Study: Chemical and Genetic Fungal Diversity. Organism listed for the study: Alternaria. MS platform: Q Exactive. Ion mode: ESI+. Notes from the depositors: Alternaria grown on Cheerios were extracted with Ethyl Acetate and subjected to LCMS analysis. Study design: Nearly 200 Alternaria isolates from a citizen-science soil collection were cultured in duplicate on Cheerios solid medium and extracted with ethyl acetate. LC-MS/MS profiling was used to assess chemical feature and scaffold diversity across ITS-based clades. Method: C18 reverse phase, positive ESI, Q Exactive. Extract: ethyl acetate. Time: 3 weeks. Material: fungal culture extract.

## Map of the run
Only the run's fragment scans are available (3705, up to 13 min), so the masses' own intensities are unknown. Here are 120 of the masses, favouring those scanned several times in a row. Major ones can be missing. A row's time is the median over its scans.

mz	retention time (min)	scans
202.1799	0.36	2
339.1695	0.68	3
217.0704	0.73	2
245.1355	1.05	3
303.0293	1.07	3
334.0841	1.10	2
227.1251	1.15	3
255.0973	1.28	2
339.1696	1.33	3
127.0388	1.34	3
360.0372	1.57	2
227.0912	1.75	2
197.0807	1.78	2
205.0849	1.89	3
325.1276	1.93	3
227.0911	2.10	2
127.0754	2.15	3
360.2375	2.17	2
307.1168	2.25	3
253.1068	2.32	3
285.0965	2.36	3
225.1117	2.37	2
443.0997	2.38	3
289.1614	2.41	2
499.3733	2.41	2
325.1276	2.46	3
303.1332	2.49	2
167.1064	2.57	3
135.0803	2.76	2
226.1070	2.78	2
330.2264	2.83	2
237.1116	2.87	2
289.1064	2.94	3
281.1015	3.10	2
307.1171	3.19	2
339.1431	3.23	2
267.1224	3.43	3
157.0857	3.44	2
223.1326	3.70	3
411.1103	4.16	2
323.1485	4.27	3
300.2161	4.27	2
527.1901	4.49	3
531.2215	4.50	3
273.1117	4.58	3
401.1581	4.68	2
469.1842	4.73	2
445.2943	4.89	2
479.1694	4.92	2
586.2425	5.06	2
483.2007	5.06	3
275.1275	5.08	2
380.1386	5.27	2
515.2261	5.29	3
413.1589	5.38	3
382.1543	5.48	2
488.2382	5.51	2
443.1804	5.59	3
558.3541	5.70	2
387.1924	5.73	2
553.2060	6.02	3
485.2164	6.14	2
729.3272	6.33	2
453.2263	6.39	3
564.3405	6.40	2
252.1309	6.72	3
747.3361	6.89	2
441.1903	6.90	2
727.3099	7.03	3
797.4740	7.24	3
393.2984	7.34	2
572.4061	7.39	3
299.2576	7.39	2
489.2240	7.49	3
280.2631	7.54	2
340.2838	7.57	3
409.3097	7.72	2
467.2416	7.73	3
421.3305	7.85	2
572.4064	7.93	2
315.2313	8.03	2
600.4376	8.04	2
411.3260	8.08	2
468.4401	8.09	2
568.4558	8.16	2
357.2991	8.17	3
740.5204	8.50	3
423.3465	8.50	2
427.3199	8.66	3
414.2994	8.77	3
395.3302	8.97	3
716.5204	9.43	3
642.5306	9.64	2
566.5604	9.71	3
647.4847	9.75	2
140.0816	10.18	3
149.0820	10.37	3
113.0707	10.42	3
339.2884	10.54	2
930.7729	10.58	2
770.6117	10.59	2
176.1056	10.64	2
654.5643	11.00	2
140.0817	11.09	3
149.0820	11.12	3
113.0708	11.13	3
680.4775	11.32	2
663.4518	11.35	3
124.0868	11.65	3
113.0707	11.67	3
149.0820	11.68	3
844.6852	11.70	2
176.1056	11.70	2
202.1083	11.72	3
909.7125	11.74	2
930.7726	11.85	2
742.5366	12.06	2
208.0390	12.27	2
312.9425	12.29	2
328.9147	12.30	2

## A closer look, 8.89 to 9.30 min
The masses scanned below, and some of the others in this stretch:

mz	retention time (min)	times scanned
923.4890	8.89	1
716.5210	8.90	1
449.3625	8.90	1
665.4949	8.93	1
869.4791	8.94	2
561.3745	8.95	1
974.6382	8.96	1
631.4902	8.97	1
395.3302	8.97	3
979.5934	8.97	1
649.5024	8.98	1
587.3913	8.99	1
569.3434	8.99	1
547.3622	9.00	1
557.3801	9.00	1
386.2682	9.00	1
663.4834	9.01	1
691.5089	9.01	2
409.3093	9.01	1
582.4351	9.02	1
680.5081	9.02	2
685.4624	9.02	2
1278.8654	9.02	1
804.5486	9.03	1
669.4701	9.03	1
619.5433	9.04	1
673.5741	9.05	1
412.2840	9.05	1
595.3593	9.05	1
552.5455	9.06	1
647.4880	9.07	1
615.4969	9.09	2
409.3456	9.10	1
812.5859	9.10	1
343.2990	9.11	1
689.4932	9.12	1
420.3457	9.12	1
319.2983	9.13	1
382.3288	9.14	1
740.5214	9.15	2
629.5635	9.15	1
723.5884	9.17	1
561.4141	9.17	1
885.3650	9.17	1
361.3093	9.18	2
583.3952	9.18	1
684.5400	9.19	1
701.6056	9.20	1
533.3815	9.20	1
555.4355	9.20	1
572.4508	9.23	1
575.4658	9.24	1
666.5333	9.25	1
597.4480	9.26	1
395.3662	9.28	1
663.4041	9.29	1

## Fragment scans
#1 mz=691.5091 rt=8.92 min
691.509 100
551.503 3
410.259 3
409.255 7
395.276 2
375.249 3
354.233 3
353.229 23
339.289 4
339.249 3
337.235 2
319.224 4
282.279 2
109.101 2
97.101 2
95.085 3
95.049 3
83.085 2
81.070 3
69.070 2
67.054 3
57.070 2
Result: Tentative composition C36H71N2O10+. This ion alone may not settle the call.

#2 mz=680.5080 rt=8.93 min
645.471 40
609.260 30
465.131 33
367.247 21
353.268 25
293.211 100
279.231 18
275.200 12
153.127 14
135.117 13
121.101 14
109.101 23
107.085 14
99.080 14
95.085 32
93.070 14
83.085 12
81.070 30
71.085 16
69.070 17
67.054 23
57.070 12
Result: Tentative composition C39H70NO8+.
Annotated peaks: 645.471: C39H65O7+ (H2O + NH3 lost) | 367.247: C21H35O5+ | 353.268: C21H37O4+ | 293.211: C18H29O3+ | 279.231: C18H31O2+ | 275.200: C18H27O2+ | 153.127: C10H17O+ | 135.117: C10H15+ | 121.101: C9H13+ | 109.101: C8H13+ | 107.085: C8H11+ | 99.080: C6H11O+ | 95.085: C7H11+ | 93.070: C7H9+ | 83.085: C6H11+ | 81.070: C6H9+ | 71.085: C5H11+ | 69.070: C5H9+ | 67.054: C5H7+ | 57.070: C4H9+

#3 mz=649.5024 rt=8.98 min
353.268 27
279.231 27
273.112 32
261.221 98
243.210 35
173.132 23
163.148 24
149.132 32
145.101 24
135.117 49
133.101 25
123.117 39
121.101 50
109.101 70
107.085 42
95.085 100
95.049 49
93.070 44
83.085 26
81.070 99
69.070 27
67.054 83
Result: Tentative composition C39H69O7+.
Annotated peaks: 353.268: C21H37O4+ | 279.231: C18H31O2+ | 273.112: C16H17O4+ | 261.221: C18H29O+ | 243.210: C18H27+ | 173.132: C13H17+ | 163.148: C12H19+ | 149.132: C11H17+ | 145.101: C11H13+ | 135.117: C10H15+ | 133.101: C10H13+ | 123.117: C9H15+ | 121.101: C9H13+ | 109.101: C8H13+ | 107.085: C8H11+ | 95.085: C7H11+ | 95.049: C6H7O+ | 93.070: C7H9+ | 83.085: C6H11+ | 81.070: C6H9+ | 69.070: C5H9+ | 67.054: C5H7+

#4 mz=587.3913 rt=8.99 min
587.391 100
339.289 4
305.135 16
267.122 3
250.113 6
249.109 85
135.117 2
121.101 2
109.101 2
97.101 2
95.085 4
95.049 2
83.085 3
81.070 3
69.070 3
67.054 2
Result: Ion C33H56NaO7+, likely [M+Na]+ of C33H56O7; structure open.
Annotated peaks: 587.391: precursor | 339.289: C21H39O3+ | 305.135: C15H22NaO5+ | 249.109: C12H18NaO4+ | 95.085: C7H11+

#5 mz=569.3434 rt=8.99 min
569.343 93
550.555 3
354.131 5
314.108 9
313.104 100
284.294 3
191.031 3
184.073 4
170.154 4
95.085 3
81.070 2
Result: Ion C32H50NaO7+, likely [M+Na]+ of C32H50O7; structure open.
Annotated peaks: 569.343: precursor | 313.104: C16H18NaO5+

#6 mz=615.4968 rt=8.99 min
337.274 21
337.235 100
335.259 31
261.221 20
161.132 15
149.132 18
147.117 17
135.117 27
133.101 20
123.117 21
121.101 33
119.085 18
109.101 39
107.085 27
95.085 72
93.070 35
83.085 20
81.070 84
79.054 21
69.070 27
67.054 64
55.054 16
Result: By mass alone: 161.132 C12H17+, 149.132 C11H17+, 147.117 C11H15+, 135.117 C10H15+, 133.101 C10H13+, 123.117 C9H15+, 121.101 C9H13+, 119.085 C9H11+, 109.101 C8H13+, 107.085 C8H11+, 95.085 C7H11+, 93.070 C7H9+, 83.085 C6H11+, 81.070 C6H9+, 79.054 C6H7+, 69.070 C5H9+, 67.054 C5H7+, 55.054 C4H7+. Formula: undetermined. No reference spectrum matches.

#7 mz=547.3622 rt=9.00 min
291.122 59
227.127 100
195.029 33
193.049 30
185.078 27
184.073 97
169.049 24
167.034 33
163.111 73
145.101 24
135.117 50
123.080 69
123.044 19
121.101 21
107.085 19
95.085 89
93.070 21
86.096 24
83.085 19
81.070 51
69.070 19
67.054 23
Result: Elutes with scan 5, and the two masses fit one molecule, C32H50O7, as [M+Na]+ there and [M+H]+ here. From this scan alone: By mass alone: 169.049 C8H9O4+, 163.111 C11H15O+, 145.101 C11H13+, 135.117 C10H15+, 123.080 C8H11O+, 123.044 C7H7O2+, 121.101 C9H13+, 107.085 C8H11+, 95.085 C7H11+, 93.070 C7H9+, 86.096 C5H12N+, 83.085 C6H11+, 81.070 C6H9+, 69.070 C5H9+, 67.054 C5H7+. Formula: undetermined. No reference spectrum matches.

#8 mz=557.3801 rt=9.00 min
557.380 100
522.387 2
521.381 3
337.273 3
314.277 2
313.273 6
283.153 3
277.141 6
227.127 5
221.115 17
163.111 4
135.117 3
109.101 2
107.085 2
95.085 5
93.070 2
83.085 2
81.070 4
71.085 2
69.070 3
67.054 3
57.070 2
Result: Tentative composition C32H54NaO6+.
Annotated peaks: 557.380: precursor | 337.273: C21H37O3+ | 313.273: C19H37O3+ | 283.153: C15H23O5+ | 277.141: C14H22NaO4+ | 227.127: C12H19O4+ | 221.115: C11H18NaO3+ | 163.111: C11H15O+ | 135.117: C10H15+ | 109.101: C8H13+ | 107.085: C8H11+ | 95.085: C7H11+ | 93.070: C7H9+ | 83.085: C6H11+ | 81.070: C6H9+ | 71.085: C5H11+ | 69.070: C5H9+ | 67.054: C5H7+ | 57.070: C4H9+

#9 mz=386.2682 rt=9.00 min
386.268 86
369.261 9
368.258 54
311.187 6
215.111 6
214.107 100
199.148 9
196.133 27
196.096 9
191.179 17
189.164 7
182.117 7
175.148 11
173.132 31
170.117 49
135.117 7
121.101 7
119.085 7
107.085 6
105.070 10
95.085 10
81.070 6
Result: Ion C24H36NO3+, likely [M+H]+ of C24H35NO3; structure open.
Annotated peaks: 386.268: precursor | 368.258: C24H34NO2+ (H2O lost) | 199.148: C15H19+ (C9H17NO3 lost) | 196.133: C11H18NO2+ (C13H18O lost) | 196.096: C10H14NO3+ (C14H22 lost) | 191.179: C14H23+ (C10H13NO3 lost) | 189.164: C14H21+ (C10H15NO3 lost) | 182.117: C10H16NO2+ | 175.148: C13H19+ | 173.132: C13H17+ | 170.117: C9H16NO2+ | 135.117: C10H15+ | 121.101: C9H13+ | 119.085: C9H11+ | 107.085: C8H11+ | 105.070: C8H9+ | 95.085: C7H11+ | 81.070: C6H9+

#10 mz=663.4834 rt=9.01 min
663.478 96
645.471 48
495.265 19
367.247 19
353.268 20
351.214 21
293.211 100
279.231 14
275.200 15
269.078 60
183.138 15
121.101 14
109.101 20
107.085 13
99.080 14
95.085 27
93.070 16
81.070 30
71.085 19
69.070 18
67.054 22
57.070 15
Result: By mass alone: 121.101 C9H13+, 109.101 C8H13+, 107.085 C8H11+, 99.080 C6H11O+, 95.085 C7H11+, 93.070 C7H9+, 81.070 C6H9+, 71.085 C5H11+, 69.070 C5H9+, 67.054 C5H7+, 57.070 C4H9+. Formula: undetermined. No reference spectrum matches.

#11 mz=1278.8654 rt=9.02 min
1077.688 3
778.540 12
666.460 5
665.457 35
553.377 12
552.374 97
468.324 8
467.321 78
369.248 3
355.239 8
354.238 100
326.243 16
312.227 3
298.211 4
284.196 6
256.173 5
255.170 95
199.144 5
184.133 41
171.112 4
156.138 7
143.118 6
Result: By mass alone: 156.138 C9H18NO+, 143.118 C7H15N2O+. Formula: undetermined. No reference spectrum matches.

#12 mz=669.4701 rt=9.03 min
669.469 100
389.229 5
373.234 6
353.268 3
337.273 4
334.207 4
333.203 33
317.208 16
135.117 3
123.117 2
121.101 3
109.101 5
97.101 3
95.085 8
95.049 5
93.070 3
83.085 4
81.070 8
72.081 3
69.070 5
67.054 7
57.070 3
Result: Tentative composition C39H66NaO7+.
Annotated peaks: 669.469: precursor | 389.229: C21H34NaO5+ | 373.234: C21H34NaO4+ | 353.268: C21H37O4+ | 337.273: C21H37O3+ | 333.203: C18H30NaO4+ | 317.208: C18H30NaO3+ | 135.117: C10H15+ | 123.117: C9H15+ | 121.101: C9H13+ | 109.101: C8H13+ | 97.101: C7H13+ | 95.085: C7H11+ | 95.049: C6H7O+ | 93.070: C7H9+ | 83.085: C6H11+ | 81.070: C6H9+ | 69.070: C5H9+ | 67.054: C5H7+ | 57.070: C4H9+

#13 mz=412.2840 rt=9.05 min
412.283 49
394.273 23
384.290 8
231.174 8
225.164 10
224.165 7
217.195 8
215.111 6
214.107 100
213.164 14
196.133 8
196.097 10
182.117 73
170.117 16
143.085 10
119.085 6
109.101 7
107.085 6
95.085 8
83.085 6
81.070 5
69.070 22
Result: The ion is C26H38NO3+. Class: Prenol lipids.
Annotated peaks: 412.283: precursor | 394.273: C26H36NO2+ (H2O lost) | 384.290: C25H38NO2+ (CO lost) | 231.174: C16H23O+ (C10H15NO2 lost) | 225.164: C17H21+ (C9H17NO3 lost) | 224.165: C13H22NO2+ (C13H16O lost) | 217.195: C16H25+ (C10H13NO3 lost) | 213.164: C16H21+ (C10H17NO3 lost) | 196.133: C11H18NO2+ | 196.097: C10H14NO3+ | 182.117: C10H16NO2+ | 170.117: C9H16NO2+ | 143.085: C11H11+ | 119.085: C9H11+ | 109.101: C8H13+ | 107.085: C8H11+ | 95.085: C7H11+ | 83.085: C6H11+ | 81.070: C6H9+ | 69.070: C5H9+

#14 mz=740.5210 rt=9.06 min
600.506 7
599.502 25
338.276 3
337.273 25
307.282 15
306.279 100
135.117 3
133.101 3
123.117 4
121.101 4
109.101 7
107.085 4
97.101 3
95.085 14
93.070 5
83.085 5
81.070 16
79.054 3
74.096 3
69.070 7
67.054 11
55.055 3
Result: Ion C41H75NO8P+, likely [M+H]+ of C41H74NO8P; structure open. Class: Glycerophospholipids.
Annotated peaks: 599.502: C39H67O4+ (C2H8NO4P lost) | 337.273: C21H37O3+ | 306.279: C20H36NO+ | 121.101: C9H13+ | 109.101: C8H13+ | 95.085: C7H11+ | 93.070: C7H9+ | 83.085: C6H11+ | 81.070: C6H9+ | 69.070: C5H9+ | 67.054: C5H7+

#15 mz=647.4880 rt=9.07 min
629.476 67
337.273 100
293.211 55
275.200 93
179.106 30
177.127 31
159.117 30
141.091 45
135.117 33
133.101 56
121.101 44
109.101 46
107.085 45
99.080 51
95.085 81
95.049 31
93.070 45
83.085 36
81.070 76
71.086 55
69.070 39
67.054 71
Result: By mass alone: 159.117 C12H15+, 141.091 C8H13O2+, 135.117 C10H15+, 133.101 C10H13+, 121.101 C9H13+, 109.101 C8H13+, 107.085 C8H11+, 99.080 C6H11O+, 95.085 C7H11+, 95.049 C6H7O+, 93.070 C7H9+, 83.085 C6H11+, 81.070 C6H9+, 71.086 C5H11+, 69.070 C5H9+, 67.054 C5H7+. Tentative formulas, best first: C40H63N4O3+, score 0.12. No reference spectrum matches.

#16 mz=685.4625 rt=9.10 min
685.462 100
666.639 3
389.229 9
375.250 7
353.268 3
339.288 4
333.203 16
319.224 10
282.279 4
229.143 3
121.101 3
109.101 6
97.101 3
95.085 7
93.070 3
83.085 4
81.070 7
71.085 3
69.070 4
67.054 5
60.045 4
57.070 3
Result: Ion C39H66NaO8+, likely [M+Na]+ of C39H66O8; structure open. This ion alone may not settle the call.
Annotated peaks: 685.462: precursor | 389.229: C21H34NaO5+ | 375.250: C21H36NaO4+ | 353.268: C21H37O4+ | 339.288: C21H39O3+ | 333.203: C18H30NaO4+ | 319.224: C18H32NaO3+ | 229.143: C12H21O4+ | 121.101: C9H13+ | 109.101: C8H13+ | 97.101: C7H13+ | 95.085: C7H11+ | 93.070: C7H9+ | 83.085: C6H11+ | 81.070: C6H9+ | 71.085: C5H11+ | 69.070: C5H9+ | 67.054: C5H7+ | 57.070: C4H9+

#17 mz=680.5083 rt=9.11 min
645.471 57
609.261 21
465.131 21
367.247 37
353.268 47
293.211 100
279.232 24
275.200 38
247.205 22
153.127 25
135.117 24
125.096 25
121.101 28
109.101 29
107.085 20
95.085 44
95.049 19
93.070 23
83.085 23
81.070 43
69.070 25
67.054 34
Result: Comes out with scan 16, and the two masses fit one molecule, C39H66O8, as [M+Na]+ there and [M+NH4]+ here. So this ion is probably C39H70NO8+.
Annotated peaks: 645.471: C39H65O7+ (H2O + NH3 lost) | 367.247: C21H35O5+ | 353.268: C21H37O4+ | 293.211: C18H29O3+ | 279.232: C18H31O2+ | 275.200: C18H27O2+ | 247.205: C17H27O+ | 153.127: C10H17O+ | 135.117: C10H15+ | 125.096: C8H13O+ | 121.101: C9H13+ | 109.101: C8H13+ | 107.085: C8H11+ | 95.085: C7H11+ | 95.049: C6H7O+ | 93.070: C7H9+ | 83.085: C6H11+ | 81.070: C6H9+ | 69.070: C5H9+ | 67.054: C5H7+

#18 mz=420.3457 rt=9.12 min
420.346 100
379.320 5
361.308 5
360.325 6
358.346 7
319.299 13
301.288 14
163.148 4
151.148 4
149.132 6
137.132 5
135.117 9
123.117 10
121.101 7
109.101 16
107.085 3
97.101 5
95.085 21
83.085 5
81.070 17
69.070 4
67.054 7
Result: The ion is C26H46NO3+.
Annotated peaks: 420.346: precursor | 379.320: C24H43O3+ (C2H3N lost) | 360.325: C24H42NO+ (C2H4O2 lost) | 358.346: C25H44N+ (CH2O3 lost) | 319.299: C22H39O+ (C4H7NO2 lost) | 301.288: C22H37+ (C4H9NO3 lost) | 163.148: C12H19+ | 151.148: C11H19+ | 149.132: C11H17+ | 137.132: C10H17+ | 135.117: C10H15+ | 123.117: C9H15+ | 121.101: C9H13+ | 109.101: C8H13+ | 107.085: C8H11+ | 97.101: C7H13+ | 95.085: C7H11+ | 83.085: C6H11+ | 81.070: C6H9+ | 69.070: C5H9+ | 67.054: C5H7+

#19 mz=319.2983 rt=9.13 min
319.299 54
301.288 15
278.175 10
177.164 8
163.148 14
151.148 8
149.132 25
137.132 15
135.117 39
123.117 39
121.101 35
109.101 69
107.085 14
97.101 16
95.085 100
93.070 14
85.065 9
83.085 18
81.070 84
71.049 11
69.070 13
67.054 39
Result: The ion is C22H39O+. Class: Fatty Acyls.
Annotated peaks: 319.299: precursor | 301.288: C22H37+ (H2O lost) | 177.164: C13H21+ (C9H18O lost) | 163.148: C12H19+ (C10H20O lost) | 151.148: C11H19+ (C11H20O lost) | 149.132: C11H17+ (C11H22O lost) | 137.132: C10H17+ (C12H22O lost) | 135.117: C10H15+ (C12H24O lost) | 123.117: C9H15+ (C13H24O lost) | 121.101: C9H13+ (C13H26O lost) | 109.101: C8H13+ | 107.085: C8H11+ | 97.101: C7H13+ | 95.085: C7H11+ | 93.070: C7H9+ | 85.065: C5H9O+ | 83.085: C6H11+ | 81.070: C6H9+ | 71.049: C4H7O+ | 69.070: C5H9+ | 67.054: C5H7+

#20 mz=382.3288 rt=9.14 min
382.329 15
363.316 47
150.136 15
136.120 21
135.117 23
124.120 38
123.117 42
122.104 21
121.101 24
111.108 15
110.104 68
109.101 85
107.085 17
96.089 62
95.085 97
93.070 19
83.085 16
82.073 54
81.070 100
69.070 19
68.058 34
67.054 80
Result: By mass alone: 135.117 C10H15+, 123.117 C9H15+, 121.101 C9H13+, 109.101 C8H13+, 107.085 C8H11+, 95.085 C7H11+, 93.070 C7H9+, 83.085 C6H11+, 81.070 C6H9+, 69.070 C5H9+, 67.054 C5H7+. Formula: undetermined. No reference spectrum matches.

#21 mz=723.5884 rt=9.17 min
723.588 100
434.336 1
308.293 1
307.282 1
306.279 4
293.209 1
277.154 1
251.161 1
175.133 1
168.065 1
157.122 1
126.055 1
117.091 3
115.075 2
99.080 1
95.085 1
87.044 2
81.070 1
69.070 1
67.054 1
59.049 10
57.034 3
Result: By mass alone: 168.065 C8H10NO3+, 157.122 C9H17O2+, 126.055 C6H8NO2+, 117.091 C6H13O2+, 115.075 C6H11O2+, 99.080 C6H11O+, 95.085 C7H11+, 87.044 C4H7O2+, 81.070 C6H9+, 69.070 C5H9+, 67.054 C5H7+, 59.049 C3H7O+, 57.034 C3H5O+. Formula: undetermined. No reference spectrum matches.

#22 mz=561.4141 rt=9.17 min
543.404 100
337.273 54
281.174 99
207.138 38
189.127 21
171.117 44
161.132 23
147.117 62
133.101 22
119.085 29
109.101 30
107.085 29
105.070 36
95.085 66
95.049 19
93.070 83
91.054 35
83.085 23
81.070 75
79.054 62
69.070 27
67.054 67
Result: The ion is C34H57O6+.
Annotated peaks: 543.404: C34H55O5+ (H2O lost) | 337.273: C21H37O3+ | 281.174: C16H25O4+ | 207.138: C13H19O2+ | 189.127: C13H17O+ | 171.117: C13H15+ | 161.132: C12H17+ | 147.117: C11H15+ | 133.101: C10H13+ | 119.085: C9H11+ | 109.101: C8H13+ | 107.085: C8H11+ | 105.070: C8H9+ | 95.085: C7H11+ | 95.049: C6H7O+ | 93.070: C7H9+ | 91.054: C7H7+ | 83.085: C6H11+ | 81.070: C6H9+ | 79.054: C6H7+ | 69.070: C5H9+ | 67.054: C5H7+

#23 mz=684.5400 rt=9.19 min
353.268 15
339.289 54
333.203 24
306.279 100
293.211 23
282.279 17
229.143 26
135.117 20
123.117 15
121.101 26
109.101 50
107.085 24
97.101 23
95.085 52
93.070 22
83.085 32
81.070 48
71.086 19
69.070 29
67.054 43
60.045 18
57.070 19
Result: Tentative composition C39H74NO8+.
Annotated peaks: 353.268: C21H37O4+ | 339.289: C21H39O3+ | 306.279: C20H36NO+ | 293.211: C18H29O3+ | 282.279: C18H36NO+ | 229.143: C12H21O4+ | 135.117: C10H15+ | 123.117: C9H15+ | 121.101: C9H13+ | 109.101: C8H13+ | 107.085: C8H11+ | 97.101: C7H13+ | 95.085: C7H11+ | 93.070: C7H9+ | 83.085: C6H11+ | 81.070: C6H9+ | 71.086: C5H11+ | 69.070: C5H9+ | 67.054: C5H7+ | 57.070: C4H9+

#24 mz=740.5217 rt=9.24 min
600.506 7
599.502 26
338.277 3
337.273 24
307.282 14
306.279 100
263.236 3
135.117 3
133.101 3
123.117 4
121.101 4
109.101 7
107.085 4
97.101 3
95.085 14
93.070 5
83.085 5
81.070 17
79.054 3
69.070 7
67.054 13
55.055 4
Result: Ion C41H75NO8P+, likely [M+H]+ of C41H74NO8P; structure open. Class: Glycerophospholipids.
Annotated peaks: 599.502: C39H67O4+ (C2H8NO4P lost) | 337.273: C21H37O3+ | 306.279: C20H36NO+ | 123.117: C9H15+ | 121.101: C9H13+ | 109.101: C8H13+ | 95.085: C7H11+ | 93.070: C7H9+ | 83.085: C6H11+ | 81.070: C6H9+ | 69.070: C5H9+ | 67.054: C5H7+

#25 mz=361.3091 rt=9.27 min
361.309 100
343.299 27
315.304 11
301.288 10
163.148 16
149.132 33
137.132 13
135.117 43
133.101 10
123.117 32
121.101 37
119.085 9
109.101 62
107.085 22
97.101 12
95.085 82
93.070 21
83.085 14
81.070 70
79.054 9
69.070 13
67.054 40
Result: The ion is C24H41O2+.
Annotated peaks: 361.309: precursor | 343.299: C24H39O+ (H2O lost) | 315.304: C23H39+ (CH2O2 lost) | 301.288: C22H37+ (C2H4O2 lost) | 163.148: C12H19+ (C12H22O2 lost) | 149.132: C11H17+ | 137.132: C10H17+ | 135.117: C10H15+ | 133.101: C10H13+ | 123.117: C9H15+ | 121.101: C9H13+ | 119.085: C9H11+ | 109.101: C8H13+ | 107.085: C8H11+ | 97.101: C7H13+ | 95.085: C7H11+ | 93.070: C7H9+ | 83.085: C6H11+ | 81.070: C6H9+ | 79.054: C6H7+ | 69.070: C5H9+ | 67.054: C5H7+

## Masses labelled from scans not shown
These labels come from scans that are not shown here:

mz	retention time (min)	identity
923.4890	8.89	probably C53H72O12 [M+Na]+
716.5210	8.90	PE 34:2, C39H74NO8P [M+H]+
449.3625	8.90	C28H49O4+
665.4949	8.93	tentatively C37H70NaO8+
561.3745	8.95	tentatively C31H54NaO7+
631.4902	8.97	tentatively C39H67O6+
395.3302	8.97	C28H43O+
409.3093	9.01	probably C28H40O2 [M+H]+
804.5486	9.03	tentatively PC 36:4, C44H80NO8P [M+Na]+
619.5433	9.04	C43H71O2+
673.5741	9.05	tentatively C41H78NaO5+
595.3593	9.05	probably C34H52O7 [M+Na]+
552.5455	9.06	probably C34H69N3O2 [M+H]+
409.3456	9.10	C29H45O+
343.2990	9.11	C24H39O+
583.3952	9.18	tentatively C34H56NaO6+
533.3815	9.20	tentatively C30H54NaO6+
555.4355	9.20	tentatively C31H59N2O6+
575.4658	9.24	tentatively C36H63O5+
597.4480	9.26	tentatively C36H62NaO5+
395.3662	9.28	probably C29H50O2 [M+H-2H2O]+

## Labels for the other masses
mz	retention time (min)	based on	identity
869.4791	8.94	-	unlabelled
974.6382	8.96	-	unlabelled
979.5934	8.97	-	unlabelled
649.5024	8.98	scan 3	tentatively C39H69O7+
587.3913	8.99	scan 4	probably C33H56O7 [M+Na]+
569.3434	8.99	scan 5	probably C32H50O7 [M+Na]+
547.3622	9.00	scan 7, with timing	probably [M+H]+ of the molecule that gives 569.3434 (C32H50O7)
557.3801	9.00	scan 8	tentatively C32H54NaO6+
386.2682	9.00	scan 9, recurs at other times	probably C24H35NO3 [M+H]+ (perhaps background, or a peak's tail)
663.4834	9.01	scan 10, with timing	probably [M+H]+ of the molecule that gives 680.5081 (C39H66O8)
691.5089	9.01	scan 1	tentatively C36H71N2O10+
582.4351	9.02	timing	probably [M+NH4]+ of the molecule that gives 587.3913 (C33H56O7)
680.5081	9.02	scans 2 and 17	probably C39H66O8 [M+NH4]+
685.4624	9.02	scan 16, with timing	probably [M+Na]+ of the molecule that gives 680.5081 (C39H66O8)
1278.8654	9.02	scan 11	unlabelled
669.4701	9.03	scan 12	tentatively C39H66NaO7+
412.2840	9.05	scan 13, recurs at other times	C26H38NO3+ (perhaps background, or a peak's tail)
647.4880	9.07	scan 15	unlabelled
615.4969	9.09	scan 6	unlabelled
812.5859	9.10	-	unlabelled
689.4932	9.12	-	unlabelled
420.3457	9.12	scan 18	C26H46NO3+
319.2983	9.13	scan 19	C22H39O+
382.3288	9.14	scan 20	unlabelled
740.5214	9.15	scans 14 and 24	probably C41H74NO8P [M+H]+
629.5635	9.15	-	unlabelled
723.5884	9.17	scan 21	unlabelled
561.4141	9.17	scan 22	C34H57O6+
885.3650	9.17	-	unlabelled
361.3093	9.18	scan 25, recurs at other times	C24H41O2+ (perhaps background, or a peak's tail)
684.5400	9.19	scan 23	tentatively C39H74NO8+
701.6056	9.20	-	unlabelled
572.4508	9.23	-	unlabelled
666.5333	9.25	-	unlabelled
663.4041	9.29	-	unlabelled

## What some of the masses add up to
- At 8.99 min, 2 masses probably come from one molecule, C33H56O7: 587.3913 [M+Na]+ and 582.4351 [M+NH4]+.
- At 8.99 min, 2 masses probably come from one molecule, C32H50O7: 569.3434 [M+Na]+ and 547.3622 [M+H]+.
- At 9.02 min, 3 masses probably come from one molecule, C39H66O8: 680.5081 [M+NH4]+, 663.4834 [M+H]+ and 685.4624 [M+Na]+.